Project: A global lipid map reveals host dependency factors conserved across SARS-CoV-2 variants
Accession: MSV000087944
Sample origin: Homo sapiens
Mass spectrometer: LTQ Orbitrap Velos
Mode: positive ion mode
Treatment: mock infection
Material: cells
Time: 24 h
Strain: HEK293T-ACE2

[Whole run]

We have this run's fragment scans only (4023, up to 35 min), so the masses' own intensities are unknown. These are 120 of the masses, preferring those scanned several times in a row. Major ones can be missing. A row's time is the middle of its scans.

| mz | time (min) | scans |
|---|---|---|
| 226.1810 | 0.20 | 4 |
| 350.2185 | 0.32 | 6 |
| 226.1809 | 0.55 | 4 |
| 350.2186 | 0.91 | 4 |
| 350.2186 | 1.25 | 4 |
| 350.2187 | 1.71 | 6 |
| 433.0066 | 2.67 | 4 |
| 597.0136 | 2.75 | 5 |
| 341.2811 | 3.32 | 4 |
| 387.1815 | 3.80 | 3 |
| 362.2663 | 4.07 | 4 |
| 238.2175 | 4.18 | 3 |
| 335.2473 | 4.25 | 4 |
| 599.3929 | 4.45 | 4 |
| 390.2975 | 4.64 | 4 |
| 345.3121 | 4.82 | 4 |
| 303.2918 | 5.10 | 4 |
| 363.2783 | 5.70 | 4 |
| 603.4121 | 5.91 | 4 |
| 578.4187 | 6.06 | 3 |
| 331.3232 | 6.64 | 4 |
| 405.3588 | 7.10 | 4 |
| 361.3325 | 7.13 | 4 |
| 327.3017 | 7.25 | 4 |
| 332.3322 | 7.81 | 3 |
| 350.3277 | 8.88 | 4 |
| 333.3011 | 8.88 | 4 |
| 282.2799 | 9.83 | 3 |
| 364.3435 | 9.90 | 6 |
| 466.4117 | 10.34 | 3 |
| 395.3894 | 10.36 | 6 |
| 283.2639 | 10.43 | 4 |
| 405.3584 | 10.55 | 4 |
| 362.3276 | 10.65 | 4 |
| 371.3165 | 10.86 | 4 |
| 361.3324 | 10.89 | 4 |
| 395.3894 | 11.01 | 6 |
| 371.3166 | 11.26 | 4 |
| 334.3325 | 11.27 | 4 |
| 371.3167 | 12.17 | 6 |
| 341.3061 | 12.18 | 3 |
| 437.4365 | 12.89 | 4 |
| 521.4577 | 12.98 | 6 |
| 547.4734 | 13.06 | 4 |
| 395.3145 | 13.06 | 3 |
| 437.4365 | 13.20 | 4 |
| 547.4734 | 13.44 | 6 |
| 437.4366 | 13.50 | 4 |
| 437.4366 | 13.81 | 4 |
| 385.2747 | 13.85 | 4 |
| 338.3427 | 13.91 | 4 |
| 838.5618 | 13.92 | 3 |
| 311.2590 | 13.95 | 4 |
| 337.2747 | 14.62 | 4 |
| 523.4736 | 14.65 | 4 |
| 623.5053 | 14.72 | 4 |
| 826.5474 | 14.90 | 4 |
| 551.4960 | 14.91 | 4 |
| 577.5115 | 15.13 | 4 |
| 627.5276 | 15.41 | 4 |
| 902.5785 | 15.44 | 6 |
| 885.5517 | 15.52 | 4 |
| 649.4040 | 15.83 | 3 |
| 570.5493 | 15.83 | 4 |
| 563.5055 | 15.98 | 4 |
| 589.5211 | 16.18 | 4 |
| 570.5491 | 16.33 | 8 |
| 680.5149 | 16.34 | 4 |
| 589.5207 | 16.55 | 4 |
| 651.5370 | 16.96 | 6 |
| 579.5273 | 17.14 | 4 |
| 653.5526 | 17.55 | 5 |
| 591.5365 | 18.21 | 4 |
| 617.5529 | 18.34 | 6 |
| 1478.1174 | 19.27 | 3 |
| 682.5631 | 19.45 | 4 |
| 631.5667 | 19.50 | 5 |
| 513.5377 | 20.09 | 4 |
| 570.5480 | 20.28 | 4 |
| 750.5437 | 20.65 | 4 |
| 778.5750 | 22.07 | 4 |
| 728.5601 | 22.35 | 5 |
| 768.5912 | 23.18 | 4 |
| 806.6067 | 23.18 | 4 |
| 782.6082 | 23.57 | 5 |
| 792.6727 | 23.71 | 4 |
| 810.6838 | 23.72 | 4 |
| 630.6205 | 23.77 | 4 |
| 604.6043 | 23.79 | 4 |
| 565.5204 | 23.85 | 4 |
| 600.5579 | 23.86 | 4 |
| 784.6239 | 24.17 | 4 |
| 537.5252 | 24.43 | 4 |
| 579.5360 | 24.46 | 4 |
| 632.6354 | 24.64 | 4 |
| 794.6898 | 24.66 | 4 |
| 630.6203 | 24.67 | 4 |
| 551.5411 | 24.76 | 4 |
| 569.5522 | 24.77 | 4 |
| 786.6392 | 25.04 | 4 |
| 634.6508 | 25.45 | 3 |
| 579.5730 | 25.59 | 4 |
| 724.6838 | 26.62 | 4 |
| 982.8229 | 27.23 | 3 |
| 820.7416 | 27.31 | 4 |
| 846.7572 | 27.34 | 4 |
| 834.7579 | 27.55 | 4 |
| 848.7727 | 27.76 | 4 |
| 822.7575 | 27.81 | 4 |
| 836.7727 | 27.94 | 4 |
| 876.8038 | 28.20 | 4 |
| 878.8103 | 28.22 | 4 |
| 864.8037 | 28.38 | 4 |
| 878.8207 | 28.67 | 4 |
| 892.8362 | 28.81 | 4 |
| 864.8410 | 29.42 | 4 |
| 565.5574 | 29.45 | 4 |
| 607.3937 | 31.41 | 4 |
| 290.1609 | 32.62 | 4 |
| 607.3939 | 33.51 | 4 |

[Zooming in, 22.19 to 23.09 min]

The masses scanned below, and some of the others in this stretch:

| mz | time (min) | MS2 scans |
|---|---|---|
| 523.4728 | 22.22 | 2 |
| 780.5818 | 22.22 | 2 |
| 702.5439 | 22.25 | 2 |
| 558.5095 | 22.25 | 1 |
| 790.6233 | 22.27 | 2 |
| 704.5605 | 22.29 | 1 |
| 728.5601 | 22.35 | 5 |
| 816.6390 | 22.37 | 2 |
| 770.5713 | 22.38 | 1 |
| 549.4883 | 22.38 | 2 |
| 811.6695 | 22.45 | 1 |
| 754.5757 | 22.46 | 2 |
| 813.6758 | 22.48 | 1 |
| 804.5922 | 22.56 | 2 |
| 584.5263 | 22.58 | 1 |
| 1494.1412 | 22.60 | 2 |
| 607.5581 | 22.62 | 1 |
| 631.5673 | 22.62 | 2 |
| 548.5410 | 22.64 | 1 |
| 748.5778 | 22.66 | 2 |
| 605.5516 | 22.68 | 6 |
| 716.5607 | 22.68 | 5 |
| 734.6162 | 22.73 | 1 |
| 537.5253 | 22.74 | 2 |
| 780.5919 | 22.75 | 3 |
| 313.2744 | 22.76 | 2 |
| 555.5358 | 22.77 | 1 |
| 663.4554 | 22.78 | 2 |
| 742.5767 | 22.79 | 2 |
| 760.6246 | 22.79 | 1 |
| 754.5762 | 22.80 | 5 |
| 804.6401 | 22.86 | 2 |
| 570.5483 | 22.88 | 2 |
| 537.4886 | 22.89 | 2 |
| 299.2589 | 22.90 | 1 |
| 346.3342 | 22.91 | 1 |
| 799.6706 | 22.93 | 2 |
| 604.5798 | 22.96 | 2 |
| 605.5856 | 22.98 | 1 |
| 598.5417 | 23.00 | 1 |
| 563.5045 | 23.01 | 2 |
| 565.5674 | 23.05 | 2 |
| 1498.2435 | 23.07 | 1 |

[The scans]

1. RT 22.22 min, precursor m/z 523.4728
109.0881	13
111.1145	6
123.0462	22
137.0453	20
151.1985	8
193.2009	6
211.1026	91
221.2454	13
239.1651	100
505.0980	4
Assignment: Ion formula C33H63O4+; adduct and structure open. A better scan would help confirm this. Much of the strong signal is not assigned to this ion.

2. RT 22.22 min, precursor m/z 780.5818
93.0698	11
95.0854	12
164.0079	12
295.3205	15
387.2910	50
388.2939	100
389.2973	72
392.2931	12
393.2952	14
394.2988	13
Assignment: Fragments with one fitting formula: 95.0854 C7H11+, 93.0698 C7H9+.

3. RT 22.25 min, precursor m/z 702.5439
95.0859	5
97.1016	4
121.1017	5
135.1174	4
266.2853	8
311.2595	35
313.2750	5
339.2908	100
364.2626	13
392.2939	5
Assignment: Ion C39H77NO7P+, likely [M+H]+ of C39H76NO7P; structure open. Class: Glycerophospholipids.
Peak formulas, by exact mass: 95.0859 = C7H11+; 97.1016 = C7H13+; 121.1017 = C9H13+; 135.1174 = C10H15+; 266.2853 = C18H36N+; 311.2595 = C19H35O3+; 313.2750 = C19H37O3+; 339.2908 = C21H39O3+; 392.2939 = C20H43NO4P+

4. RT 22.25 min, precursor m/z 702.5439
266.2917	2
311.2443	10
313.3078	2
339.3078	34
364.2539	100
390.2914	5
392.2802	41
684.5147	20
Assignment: Tentative composition C39H77NO7P+. A better scan would help confirm this.
Peak formulas, by exact mass: 339.3078 = C25H39+; 684.5147 = C39H73O7P+•

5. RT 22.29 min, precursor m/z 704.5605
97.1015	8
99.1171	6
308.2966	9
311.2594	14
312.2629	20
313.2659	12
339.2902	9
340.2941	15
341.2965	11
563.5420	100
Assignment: Ion formula C39H79NO7P+; adduct and structure open. Class: Glycerophospholipids.
Peak formulas, by exact mass: 97.1015 = C7H13+; 99.1171 = C7H15+; 308.2966 = C20H38NO+; 311.2594 = C19H35O3+; 339.2902 = C21H39O3+; 563.5420 = C37H71O3+

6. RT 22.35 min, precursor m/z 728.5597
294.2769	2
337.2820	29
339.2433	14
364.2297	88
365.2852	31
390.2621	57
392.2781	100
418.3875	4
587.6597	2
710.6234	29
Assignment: Tentative composition C41H79NO7P+.

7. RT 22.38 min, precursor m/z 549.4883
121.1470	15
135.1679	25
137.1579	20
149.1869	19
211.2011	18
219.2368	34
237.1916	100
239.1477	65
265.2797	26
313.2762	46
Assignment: Ion formula C35H65O4+; adduct and structure open. A better scan would help confirm this. Much of the strong signal is not assigned to this ion.

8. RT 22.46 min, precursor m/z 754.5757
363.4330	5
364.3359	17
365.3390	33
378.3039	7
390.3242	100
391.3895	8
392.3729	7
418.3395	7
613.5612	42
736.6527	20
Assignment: Tentative composition C43H81NO7P+.

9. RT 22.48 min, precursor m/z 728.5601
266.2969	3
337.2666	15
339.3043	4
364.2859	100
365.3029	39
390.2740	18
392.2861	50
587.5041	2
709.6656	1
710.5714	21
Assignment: Tentative composition C41H79NO7P+. Class: Glycerophospholipids.
Peak formulas, by exact mass: 339.3043 = C25H39+; 364.2859 = C22H38NO3+

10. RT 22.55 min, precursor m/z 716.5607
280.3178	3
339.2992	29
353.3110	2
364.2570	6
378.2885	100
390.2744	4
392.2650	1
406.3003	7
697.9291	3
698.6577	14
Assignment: Tentative composition C40H79NO7P+. A better scan would help confirm this.

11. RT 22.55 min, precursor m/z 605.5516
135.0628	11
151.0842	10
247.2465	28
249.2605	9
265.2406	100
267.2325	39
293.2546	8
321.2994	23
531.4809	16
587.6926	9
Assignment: Tentative composition C39H73O4+. Much of the strong signal is not assigned to this ion.

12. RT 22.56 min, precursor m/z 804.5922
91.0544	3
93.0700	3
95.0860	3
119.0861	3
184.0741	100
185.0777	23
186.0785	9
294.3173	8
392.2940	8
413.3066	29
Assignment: Ion formula C47H83NO7P+; adduct and structure open. Class: Glycerophospholipids.
Peak formulas, by exact mass: 184.0741 = C5H15NO4P+; 294.3173 = C20H40N+

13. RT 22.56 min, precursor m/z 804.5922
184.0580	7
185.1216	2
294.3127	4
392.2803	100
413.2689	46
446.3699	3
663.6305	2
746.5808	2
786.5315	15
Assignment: Ion formula C47H83NO7P+; adduct and structure open. Class: Glycerophospholipids. A better scan would help confirm this.
Peak formulas, by exact mass: 392.2803 = C23H38NO4+

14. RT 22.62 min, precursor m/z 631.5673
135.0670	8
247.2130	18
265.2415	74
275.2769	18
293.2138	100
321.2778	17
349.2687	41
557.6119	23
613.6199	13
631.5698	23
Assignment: Ion formula C41H75O4+; adduct and structure open. A better scan would help confirm this. Much of the strong signal is not assigned to this ion.

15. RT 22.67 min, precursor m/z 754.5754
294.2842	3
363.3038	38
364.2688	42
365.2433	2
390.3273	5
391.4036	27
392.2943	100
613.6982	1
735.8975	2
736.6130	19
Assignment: Tentative composition C43H81NO7P+.

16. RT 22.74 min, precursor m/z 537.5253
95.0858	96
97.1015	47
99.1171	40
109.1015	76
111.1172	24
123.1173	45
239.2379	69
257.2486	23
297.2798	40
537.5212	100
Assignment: Candidate ion formulas, none certain: C35H69O3+ 0.79. If right, neutral C35H68O3, [M+H]+. Assuming C35H69O3+: assigned product ions: 297.2798 C19H37O2+, 257.2486 C16H33O2+, 239.2379 C16H31O+, 123.1173 C9H15+, 111.1172 C8H15+, 109.1015 C8H13+, 99.1171 C7H15+, 97.1015 C7H13+, 95.0858 C7H11+.

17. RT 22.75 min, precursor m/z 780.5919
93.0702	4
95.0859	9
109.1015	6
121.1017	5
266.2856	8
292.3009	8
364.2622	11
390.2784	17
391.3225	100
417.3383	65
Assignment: Ion C45H83NO7P+, likely [M+H]+ of C45H82NO7P; structure open. Class: Glycerophospholipids.
Peak formulas, by exact mass: 93.0702 = C7H9+; 95.0859 = C7H11+; 109.1015 = C8H13+; 121.1017 = C9H13+; 266.2856 = C18H36N+; 292.3009 = C20H38N+; 364.2622 = C18H39NO4P+; 391.3225 = C25H43O3+; 417.3383 = C27H45O3+

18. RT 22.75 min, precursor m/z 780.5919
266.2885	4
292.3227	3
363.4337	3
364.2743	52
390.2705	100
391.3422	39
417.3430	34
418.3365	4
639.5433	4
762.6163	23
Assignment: Tentative composition C45H83NO7P+.
Peak formulas, by exact mass: 417.3430 = C30H43N+•

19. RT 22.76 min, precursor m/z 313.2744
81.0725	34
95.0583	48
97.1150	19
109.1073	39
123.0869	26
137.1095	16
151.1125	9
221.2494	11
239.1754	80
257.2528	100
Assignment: Tentative composition C19H37O3+. Much of the strong signal is not assigned to this ion.

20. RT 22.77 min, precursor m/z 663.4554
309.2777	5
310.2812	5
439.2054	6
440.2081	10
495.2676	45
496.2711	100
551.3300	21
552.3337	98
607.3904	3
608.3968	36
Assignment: [M+H]+ of C42H63O4P, probably Tris(2,4-di-tert-butylphenyl)phosphate, CC(C)(C)c1ccc(OP(=O)(Oc2ccc(C(C)(C)C)cc2C(C)(C)C)Oc2ccc(C(C)(C)C)cc2C(C)(C)C)c(C(C)(C)C)c1.

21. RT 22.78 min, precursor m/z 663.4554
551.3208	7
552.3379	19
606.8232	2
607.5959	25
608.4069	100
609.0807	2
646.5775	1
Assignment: Ion formula C42H64O4P+; adduct and structure open. A better scan would help confirm this. Much of the strong signal is not assigned to this ion.

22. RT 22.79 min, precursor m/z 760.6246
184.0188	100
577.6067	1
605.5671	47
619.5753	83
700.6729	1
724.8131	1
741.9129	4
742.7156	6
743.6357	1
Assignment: Tentative composition C43H87NO7P+. A better scan would help confirm this.

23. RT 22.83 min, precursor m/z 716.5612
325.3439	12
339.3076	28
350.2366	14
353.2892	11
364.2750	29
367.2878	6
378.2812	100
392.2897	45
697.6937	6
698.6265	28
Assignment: Tentatively the lipid PE 35:0 (C40H80NO8P, [M+H-H2O]+).
Peak formulas, by exact mass: 339.3076 = C25H39+; 378.2812 = C26H36NO+

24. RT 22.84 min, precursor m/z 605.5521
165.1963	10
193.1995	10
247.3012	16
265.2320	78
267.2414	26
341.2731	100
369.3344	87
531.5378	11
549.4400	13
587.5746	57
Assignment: Ion formula C39H73O4+; adduct and structure open. A better scan would help confirm this. Much of the strong signal is not assigned to this ion.

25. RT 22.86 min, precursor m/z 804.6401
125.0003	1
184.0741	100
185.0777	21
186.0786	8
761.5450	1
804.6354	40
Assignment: Probably PC 37:1, C45H88NO8P, as [M+H]+. What was isolated is the M+2 isotope of that ion.

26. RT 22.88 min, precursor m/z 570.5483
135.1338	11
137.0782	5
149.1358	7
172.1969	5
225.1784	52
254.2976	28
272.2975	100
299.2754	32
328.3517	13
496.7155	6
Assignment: Tentative composition C35H72NO4+.
Peak formulas, by exact mass: 272.2975 = C17H38NO+; 299.2754 = C22H35+

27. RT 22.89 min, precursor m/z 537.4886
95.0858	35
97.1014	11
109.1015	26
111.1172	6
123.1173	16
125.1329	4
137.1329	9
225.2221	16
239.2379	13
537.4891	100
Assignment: Tentative composition C34H65O4+.
Peak formulas, by exact mass: 95.0858 = C7H11+; 97.1014 = C7H13+; 109.1015 = C8H13+; 111.1172 = C8H15+; 123.1173 = C9H15+; 125.1329 = C9H17+; 137.1329 = C10H17+; 225.2221 = C15H29O+; 239.2379 = C16H31O+; 537.4891 = C34H65O4+ (precursor)

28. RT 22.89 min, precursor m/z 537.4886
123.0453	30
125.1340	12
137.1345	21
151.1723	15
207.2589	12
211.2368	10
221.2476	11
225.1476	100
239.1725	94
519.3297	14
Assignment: Tentative composition C34H65O4+. A better scan would help confirm this. Much of the strong signal is not assigned to this ion.

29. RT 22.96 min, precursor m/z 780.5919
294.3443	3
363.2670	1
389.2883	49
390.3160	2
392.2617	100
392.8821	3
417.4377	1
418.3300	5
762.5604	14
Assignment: Tentatively the lipid PE 40:3 (C45H84NO8P, [M+H-H2O]+).
Peak formulas, by exact mass: 392.2617 = C26H34NO2+; 762.5604 = C45H79O7P+•

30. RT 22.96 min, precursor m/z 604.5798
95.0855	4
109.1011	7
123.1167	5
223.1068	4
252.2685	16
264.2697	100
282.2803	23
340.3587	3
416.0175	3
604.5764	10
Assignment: Fragments with one fitting formula: 123.1167 C9H15+, 109.1011 C8H13+. Candidate ion formulas, none certain: C38H74N3O2+ 0.34.

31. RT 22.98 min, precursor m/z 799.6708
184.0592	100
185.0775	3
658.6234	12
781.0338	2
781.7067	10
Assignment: Ion formula C46H92N2O6P+; adduct and structure open. A better scan would help confirm this.

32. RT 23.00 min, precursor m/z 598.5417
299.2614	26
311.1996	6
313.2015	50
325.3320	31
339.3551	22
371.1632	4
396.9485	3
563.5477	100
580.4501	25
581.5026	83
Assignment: Tentative composition C36H72NO5+.

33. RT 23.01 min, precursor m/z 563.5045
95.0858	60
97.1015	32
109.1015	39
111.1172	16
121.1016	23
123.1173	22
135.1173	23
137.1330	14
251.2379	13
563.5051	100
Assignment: Tentative composition C36H67O4+.
Peak formulas, by exact mass: 95.0858 = C7H11+; 97.1015 = C7H13+; 109.1015 = C8H13+; 111.1172 = C8H15+; 121.1016 = C9H13+; 123.1173 = C9H15+; 135.1173 = C10H15+; 137.1330 = C10H17+; 251.2379 = C17H31O+; 563.5051 = C36H67O4+ (precursor)

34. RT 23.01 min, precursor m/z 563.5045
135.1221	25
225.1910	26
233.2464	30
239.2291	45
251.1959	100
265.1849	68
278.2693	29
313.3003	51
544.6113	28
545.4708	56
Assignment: Ion formula C36H67O4+; adduct and structure open. A better scan would help confirm this. Much of the strong signal is not assigned to this ion.

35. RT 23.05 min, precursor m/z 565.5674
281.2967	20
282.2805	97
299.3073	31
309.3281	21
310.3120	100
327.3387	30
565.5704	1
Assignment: [M+H]+ of C36H72N2O2; probably N-[2-(hexadecanoylamino)ethyl]octadecanamide, CCCCCCCCCCCCCCCCCC(=O)NCCNC(=O)CCCCCCCCCCCCCCC or a near isomer. Class: Fatty Acyls.
Peak formulas, by exact mass: 281.2967 = C18H37N2+; 282.2805 = C18H36NO+; 299.3073 = C18H39N2O+; 309.3281 = C20H41N2+; 310.3120 = C20H40NO+; 327.3387 = C20H43N2O+; 565.5704 = C36H73N2O2+ (precursor)

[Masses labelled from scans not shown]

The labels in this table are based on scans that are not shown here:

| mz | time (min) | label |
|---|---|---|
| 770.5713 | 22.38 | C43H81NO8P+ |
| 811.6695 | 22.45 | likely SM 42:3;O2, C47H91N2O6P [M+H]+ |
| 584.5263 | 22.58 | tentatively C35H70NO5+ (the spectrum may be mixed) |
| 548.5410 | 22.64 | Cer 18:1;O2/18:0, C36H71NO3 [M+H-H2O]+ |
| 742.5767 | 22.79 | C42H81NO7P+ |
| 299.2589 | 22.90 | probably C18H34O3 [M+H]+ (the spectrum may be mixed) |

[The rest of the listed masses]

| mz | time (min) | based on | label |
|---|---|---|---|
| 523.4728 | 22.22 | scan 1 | probably C33H63O4+ (the spectrum may be mixed) |
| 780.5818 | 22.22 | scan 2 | unknown |
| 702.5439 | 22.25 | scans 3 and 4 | probably C39H76NO7P [M+H]+ |
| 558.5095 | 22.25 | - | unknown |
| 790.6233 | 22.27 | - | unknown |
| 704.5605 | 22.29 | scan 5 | C39H79NO7P+ |
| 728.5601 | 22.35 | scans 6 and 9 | tentatively C41H79NO7P+ |
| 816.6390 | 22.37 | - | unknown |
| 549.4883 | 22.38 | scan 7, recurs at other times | probably C35H65O4+ (the spectrum may be mixed) (perhaps background, or a peak's tail) |
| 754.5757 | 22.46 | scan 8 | tentatively C43H81NO7P+ |
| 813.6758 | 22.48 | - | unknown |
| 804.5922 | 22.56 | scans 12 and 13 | C47H83NO7P+ |
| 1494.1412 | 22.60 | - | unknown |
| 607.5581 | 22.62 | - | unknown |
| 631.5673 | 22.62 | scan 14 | probably C41H75O4+ (the spectrum may be mixed) |
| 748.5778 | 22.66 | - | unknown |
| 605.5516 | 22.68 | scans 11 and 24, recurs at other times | tentatively C39H73O4+ (the spectrum may be mixed) (perhaps background, or a peak's tail) |
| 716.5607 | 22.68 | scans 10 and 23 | tentatively PE 35:0, C40H80NO8P [M+H-H2O]+ |
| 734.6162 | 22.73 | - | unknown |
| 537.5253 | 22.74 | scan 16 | unknown |
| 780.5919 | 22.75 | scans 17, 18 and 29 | tentatively PE 40:3, C45H84NO8P [M+H-H2O]+ |
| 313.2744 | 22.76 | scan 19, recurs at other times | tentatively C19H37O3+ (the spectrum may be mixed) (perhaps background, or a peak's tail) |
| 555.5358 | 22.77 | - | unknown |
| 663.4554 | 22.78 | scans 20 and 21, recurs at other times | likely Tris(2,4-di-tert-butylphenyl)phosphate, C42H63O4P [M+H]+, usually a lab contaminant (perhaps background, or a peak's tail) |
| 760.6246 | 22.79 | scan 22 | tentatively C43H87NO7P+ |
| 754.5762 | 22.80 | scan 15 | tentatively C43H81NO7P+ |
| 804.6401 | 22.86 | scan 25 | perhaps an isotope peak of C45H89NO8P+ |
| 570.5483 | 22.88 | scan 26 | tentatively C35H72NO4+ |
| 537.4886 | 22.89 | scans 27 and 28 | tentatively C34H65O4+ |
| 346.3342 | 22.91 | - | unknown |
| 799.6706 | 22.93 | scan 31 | probably C46H92N2O6P+ |
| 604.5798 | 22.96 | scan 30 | unknown |
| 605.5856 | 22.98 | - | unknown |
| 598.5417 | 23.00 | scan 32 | tentatively C36H72NO5+ |
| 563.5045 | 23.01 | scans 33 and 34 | tentatively C36H67O4+ |
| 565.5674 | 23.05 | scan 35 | likely N-[2-(hexadecanoylamino)ethyl]octadecanamide or an isomer, C36H72N2O2 [M+H]+, usually a lab contaminant |
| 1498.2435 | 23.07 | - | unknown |